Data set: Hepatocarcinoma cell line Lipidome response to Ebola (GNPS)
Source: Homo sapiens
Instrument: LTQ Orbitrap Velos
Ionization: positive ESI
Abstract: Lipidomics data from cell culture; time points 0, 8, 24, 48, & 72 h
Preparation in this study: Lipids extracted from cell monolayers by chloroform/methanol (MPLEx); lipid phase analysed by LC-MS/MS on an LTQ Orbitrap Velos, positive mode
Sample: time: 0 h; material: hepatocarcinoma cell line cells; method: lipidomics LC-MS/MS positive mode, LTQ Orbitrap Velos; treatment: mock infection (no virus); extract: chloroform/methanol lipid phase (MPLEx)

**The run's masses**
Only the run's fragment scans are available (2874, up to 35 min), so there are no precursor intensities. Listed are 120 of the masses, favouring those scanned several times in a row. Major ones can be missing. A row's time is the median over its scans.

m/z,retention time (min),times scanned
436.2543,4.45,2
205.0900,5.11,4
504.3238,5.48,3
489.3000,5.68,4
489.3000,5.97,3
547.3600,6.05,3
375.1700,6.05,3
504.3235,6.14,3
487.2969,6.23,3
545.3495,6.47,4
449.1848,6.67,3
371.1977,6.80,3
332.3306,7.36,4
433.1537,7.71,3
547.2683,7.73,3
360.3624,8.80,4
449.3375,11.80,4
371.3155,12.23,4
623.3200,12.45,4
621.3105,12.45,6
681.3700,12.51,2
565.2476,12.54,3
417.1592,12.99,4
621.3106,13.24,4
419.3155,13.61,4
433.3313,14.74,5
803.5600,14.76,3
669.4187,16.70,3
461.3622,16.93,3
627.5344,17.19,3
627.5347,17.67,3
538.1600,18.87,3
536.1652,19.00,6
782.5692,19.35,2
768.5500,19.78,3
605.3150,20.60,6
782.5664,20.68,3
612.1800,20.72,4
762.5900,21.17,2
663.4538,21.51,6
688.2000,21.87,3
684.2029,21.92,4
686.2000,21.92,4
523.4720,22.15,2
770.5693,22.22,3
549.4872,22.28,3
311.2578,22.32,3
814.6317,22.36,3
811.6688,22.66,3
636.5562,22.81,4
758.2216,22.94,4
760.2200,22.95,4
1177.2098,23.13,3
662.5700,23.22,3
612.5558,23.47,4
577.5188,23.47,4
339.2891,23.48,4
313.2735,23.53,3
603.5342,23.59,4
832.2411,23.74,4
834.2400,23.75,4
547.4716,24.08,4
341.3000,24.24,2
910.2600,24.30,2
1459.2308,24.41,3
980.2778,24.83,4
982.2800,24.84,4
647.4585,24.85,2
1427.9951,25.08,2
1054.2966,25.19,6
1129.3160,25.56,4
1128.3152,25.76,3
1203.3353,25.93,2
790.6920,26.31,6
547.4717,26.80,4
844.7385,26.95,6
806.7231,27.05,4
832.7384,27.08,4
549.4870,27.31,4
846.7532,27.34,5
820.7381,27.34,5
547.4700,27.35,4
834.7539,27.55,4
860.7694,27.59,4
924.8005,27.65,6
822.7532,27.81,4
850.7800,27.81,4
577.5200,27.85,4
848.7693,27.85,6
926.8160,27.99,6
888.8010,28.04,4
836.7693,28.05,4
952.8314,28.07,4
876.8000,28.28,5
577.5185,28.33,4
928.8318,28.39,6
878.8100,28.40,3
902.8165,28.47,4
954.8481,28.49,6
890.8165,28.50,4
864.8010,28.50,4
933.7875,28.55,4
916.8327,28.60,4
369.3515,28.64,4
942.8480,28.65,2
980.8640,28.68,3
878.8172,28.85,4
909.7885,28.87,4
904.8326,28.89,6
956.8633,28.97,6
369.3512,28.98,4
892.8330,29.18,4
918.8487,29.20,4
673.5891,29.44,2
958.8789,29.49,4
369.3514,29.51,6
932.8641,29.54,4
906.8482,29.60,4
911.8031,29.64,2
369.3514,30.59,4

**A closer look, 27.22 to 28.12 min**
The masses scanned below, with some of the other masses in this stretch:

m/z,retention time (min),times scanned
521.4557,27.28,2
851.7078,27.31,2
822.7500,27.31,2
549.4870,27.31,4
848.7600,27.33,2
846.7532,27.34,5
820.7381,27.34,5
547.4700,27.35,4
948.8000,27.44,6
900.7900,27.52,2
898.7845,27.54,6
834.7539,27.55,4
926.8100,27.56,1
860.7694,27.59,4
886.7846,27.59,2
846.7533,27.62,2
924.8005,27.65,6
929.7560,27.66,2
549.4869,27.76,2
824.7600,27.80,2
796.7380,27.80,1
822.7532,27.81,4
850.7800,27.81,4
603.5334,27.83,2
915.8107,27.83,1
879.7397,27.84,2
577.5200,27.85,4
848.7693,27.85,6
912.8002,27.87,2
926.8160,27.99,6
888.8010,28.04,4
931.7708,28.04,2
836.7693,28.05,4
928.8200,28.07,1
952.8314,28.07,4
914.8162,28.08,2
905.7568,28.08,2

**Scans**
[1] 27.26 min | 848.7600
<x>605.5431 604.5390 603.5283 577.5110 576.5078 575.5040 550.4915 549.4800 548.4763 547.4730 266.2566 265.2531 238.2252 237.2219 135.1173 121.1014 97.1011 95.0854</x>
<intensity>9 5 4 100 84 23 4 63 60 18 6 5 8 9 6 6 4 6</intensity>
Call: Best ion formula, uncertain: C53H100NO6+. What was isolated is the M+2 isotope of that ion.

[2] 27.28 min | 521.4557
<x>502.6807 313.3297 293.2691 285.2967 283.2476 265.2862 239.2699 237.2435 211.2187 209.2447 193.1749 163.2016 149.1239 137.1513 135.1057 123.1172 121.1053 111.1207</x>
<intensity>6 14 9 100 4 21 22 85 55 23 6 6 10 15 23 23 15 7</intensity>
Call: Best ion formula, uncertain: C33H61O4+. This scan alone may not settle the call. Some main peaks are unassigned, so the spectrum may be mixed.

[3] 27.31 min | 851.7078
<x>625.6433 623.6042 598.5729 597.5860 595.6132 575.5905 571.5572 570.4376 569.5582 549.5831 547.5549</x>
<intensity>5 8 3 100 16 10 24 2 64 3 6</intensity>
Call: The ion is C53H96NaO6+. This scan alone may not settle the call.

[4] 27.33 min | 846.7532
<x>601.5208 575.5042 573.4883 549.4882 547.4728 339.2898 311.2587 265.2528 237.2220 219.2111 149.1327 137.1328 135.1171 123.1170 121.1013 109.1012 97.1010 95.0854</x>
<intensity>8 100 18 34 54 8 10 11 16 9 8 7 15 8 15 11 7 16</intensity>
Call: [M+NH4]+ of TG 50:3, C53H96O6 (rule-based lipid annotation).
Annotated peaks:
  95.0854 = C7H11+
  97.1010 = C7H13+
  109.1012 = C8H13+
  121.1013 = C9H13+
  123.1170 = C9H15+
  135.1171 = C10H15+
  137.1328 = C10H17+
  149.1327 = C11H17+
  219.2111 = C16H27+
  237.2220 = C16H29O+
  265.2528 = C18H33O+
  311.2587 = C19H35O3+
  339.2898 = C21H39O3+
  547.4728 = C35H63O4+
  549.4882 = C35H65O4+
  573.4883 = C37H65O4+
  575.5042 = C37H67O4+
  601.5208 = C39H69O4+

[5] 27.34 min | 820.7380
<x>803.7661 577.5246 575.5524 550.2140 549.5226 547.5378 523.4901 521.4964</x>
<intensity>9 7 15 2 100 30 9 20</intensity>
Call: Best ion formula, uncertain: C51H98NO6+. This scan alone may not settle the call.

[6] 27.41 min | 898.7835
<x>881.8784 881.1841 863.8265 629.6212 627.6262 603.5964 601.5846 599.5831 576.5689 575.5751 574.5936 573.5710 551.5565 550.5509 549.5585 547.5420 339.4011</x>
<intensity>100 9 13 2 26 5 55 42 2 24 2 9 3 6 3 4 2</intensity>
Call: Best ion formula, uncertain: C57H104NO6+. This scan alone may not settle the call.

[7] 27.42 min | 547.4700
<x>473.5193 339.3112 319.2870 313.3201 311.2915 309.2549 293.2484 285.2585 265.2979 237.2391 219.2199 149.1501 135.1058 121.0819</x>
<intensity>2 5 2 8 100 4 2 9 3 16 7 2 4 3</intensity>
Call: The ion is C35H63O4+. This scan alone may not settle the call.

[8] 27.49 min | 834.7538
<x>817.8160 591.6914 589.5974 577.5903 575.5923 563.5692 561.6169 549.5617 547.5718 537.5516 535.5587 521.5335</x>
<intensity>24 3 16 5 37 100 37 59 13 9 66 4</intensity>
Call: The ion is C52H100NO6+. This scan alone may not settle the call.

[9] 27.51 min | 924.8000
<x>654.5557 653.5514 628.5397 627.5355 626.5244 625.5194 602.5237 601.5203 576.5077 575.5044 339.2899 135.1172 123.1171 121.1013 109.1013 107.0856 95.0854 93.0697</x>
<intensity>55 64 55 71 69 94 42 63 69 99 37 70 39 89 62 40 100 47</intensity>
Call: [M+NH4]+ of TG 56:6, C59H102O6 (rule-based lipid annotation).
Annotated peaks:
  93.0697 = C7H9+
  95.0854 = C7H11+
  107.0856 = C8H11+
  109.1013 = C8H13+
  121.1013 = C9H13+
  123.1171 = C9H15+
  135.1172 = C10H15+
  339.2899 = C21H39O3+
  575.5044 = C37H67O4+
  601.5203 = C39H69O4+
  625.5194 = C41H69O4+
  627.5355 = C41H71O4+
  653.5514 = C43H73O4+

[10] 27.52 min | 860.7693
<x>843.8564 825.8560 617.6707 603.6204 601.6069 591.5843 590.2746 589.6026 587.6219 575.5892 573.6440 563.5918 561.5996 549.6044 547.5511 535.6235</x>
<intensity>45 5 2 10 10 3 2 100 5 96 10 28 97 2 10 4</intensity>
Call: Best ion formula, uncertain: C54H102NO6+. This scan alone may not settle the call.

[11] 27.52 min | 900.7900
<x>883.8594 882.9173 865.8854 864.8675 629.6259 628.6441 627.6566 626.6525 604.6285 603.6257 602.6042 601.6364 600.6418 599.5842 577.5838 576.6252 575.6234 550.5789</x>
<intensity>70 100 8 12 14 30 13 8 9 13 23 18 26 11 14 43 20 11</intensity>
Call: Best ion formula, uncertain: C57H104NO6+. What was isolated is the M+2 isotope of that ion.

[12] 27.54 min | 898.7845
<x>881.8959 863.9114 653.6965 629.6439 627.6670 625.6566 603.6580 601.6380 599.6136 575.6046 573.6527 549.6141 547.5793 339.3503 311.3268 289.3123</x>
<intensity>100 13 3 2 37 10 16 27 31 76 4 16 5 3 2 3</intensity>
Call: The ion is C57H104NO6+. This scan alone may not settle the call.

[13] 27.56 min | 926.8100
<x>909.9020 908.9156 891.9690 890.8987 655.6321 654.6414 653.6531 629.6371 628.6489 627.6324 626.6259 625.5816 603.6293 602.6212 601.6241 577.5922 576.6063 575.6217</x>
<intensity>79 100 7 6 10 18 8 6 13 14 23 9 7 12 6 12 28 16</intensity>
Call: Best ion formula, uncertain: C59H106NO6+. What was isolated is the M+2 isotope of that ion.

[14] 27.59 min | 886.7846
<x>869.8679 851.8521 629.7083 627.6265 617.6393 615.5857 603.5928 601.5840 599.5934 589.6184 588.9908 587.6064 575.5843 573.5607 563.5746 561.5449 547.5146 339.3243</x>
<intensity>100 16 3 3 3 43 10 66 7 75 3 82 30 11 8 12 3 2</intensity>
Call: Best ion formula, uncertain: C56H104NO6+.

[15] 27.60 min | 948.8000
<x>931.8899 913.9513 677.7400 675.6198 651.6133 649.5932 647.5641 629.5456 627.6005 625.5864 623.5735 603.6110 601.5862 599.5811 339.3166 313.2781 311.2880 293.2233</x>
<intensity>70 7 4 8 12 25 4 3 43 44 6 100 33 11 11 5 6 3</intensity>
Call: Best ion formula, uncertain: C61H106NO6+.

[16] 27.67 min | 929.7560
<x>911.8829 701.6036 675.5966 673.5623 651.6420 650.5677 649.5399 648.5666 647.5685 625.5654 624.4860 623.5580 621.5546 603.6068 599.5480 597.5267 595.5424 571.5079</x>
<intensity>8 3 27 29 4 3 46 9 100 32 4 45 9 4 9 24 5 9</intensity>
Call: Appears at about the same time as scan 9, and the two masses fit one molecule, C59H102O6, as [M+NH4]+ there and [M+Na]+ here. That would make the ion C59H102NaO6+.

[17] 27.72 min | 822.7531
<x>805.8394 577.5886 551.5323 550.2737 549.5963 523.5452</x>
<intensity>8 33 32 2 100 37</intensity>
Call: Best ion formula, uncertain: C51H100NO6+.
Annotated peaks:
  523.5452 = C35H71O2+
  549.5963 = C38H77O+

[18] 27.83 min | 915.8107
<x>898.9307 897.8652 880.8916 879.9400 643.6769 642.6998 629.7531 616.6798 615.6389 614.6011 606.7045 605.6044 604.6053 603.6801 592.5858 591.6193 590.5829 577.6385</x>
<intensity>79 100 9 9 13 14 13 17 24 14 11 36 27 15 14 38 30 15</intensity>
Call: Best ion formula, uncertain: C57H107N2O6+. This ion alone may not settle the call.

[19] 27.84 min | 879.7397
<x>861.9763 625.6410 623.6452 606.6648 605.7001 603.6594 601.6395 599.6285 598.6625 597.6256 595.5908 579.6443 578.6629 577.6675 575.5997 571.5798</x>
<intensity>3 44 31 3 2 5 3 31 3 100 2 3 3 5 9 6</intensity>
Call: The ion is C55H100NaO6+. This scan alone may not settle the call.

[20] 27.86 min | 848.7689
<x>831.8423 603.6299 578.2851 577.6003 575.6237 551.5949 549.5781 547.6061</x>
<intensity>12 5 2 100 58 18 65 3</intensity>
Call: The ion is C53H102NO6+. This scan alone may not settle the call.

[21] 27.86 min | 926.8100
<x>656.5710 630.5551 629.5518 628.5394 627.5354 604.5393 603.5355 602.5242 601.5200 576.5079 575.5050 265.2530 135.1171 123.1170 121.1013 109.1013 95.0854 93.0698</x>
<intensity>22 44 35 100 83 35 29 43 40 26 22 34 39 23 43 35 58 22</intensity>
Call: Best ion formula, uncertain: C59H106NO6+. What was isolated is the M+2 isotope of that ion. Confidence 0.75.

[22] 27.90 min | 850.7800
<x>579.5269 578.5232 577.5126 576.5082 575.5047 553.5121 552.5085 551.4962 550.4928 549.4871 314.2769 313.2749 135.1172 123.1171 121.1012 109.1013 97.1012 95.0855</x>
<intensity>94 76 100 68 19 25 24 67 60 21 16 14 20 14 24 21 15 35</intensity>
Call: Low-mass fragments fit 135.1172 C10H15+, 123.1171 C9H15+, 121.1012 C9H13+, 109.1013 C8H13+, 97.1012 C7H13+, 95.0855 C7H11+.

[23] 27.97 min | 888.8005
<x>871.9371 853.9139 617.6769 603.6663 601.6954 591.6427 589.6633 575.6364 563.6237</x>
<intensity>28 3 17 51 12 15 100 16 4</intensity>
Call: Best ion formula, uncertain: C56H106NO6+. This scan alone may not settle the call.

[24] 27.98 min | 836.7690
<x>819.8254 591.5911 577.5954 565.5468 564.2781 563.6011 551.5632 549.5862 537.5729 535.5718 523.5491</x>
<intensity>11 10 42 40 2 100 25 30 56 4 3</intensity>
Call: The ion is C52H102NO6+. Confidence 0.98. Likely class: Glycerolipids. This scan alone may not settle the call.

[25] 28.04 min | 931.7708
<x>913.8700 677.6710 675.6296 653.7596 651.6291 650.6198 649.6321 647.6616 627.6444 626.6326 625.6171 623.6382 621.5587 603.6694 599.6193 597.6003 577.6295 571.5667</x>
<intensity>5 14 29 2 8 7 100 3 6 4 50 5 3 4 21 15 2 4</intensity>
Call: Best ion formula, uncertain: C59H104NaO6+. This scan alone may not settle the call.

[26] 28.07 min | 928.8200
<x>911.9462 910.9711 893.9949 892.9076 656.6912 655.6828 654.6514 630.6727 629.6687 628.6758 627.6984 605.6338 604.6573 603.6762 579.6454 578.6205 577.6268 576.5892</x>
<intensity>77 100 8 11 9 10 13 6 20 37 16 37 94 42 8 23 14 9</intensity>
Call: Best ion formula, uncertain: C59H108NO6+. What was isolated is the M+2 isotope of that ion.

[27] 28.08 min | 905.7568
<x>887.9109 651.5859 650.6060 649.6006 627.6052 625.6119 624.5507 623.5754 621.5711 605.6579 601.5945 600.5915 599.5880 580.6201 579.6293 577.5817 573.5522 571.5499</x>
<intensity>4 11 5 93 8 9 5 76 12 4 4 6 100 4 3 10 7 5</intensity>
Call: The ion is C57H102NaO6+. This scan alone may not settle the call.

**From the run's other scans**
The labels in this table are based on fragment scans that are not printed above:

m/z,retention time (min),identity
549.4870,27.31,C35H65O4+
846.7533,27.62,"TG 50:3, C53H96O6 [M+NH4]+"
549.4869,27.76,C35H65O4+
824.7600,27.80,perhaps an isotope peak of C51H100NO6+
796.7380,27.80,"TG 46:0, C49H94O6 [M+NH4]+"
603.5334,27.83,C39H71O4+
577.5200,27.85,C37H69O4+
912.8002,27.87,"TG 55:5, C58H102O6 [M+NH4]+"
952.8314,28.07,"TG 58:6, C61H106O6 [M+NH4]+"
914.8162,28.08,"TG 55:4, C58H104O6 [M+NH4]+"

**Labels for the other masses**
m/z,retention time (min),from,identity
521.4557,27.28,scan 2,tentatively C33H61O4+ (the spectrum may be mixed)
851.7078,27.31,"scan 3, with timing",probably [M+Na]+ of the molecule that gives 846.7532 (TG 50:3)
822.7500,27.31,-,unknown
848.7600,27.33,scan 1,perhaps an isotope peak of C53H100NO6+
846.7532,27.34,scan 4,"TG 50:3, C53H96O6 [M+NH4]+"
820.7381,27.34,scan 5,tentatively C51H98NO6+
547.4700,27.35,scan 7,probably C35H63O4+
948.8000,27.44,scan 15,tentatively C61H106NO6+
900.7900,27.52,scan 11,perhaps an isotope peak of C57H104NO6+
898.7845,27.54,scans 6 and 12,tentatively C57H104NO6+
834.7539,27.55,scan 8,probably C52H100NO6+
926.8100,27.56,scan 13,perhaps an isotope peak of C59H106NO6+
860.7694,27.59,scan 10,tentatively C54H102NO6+
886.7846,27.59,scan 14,tentatively C56H104NO6+
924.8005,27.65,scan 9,"TG 56:6, C59H102O6 [M+NH4]+"
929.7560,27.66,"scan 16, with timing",probably [M+Na]+ of the molecule that gives 924.8005 (TG 56:6)
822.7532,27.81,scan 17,tentatively C51H100NO6+
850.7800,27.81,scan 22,unknown
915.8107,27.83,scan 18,tentatively C57H107N2O6+
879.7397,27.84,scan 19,probably C55H100NaO6+
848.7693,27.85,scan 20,probably C53H102NO6+
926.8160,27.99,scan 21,perhaps an isotope peak of C59H106NO6+
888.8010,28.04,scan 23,tentatively C56H106NO6+
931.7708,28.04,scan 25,tentatively C59H104NaO6+
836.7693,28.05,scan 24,probably C52H102NO6+
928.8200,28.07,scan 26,perhaps an isotope peak of C59H108NO6+
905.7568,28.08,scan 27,probably C57H102NaO6+

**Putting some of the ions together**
- At 27.34 min, 2 masses probably come from one molecule, TG 50:3 (C53H96O6): 846.7532 [M+NH4]+ and 851.7078 [M+Na]+.
- At 27.65 min, 2 masses probably come from one molecule, TG 56:6 (C59H102O6): 924.8005 [M+NH4]+ and 929.7560 [M+Na]+.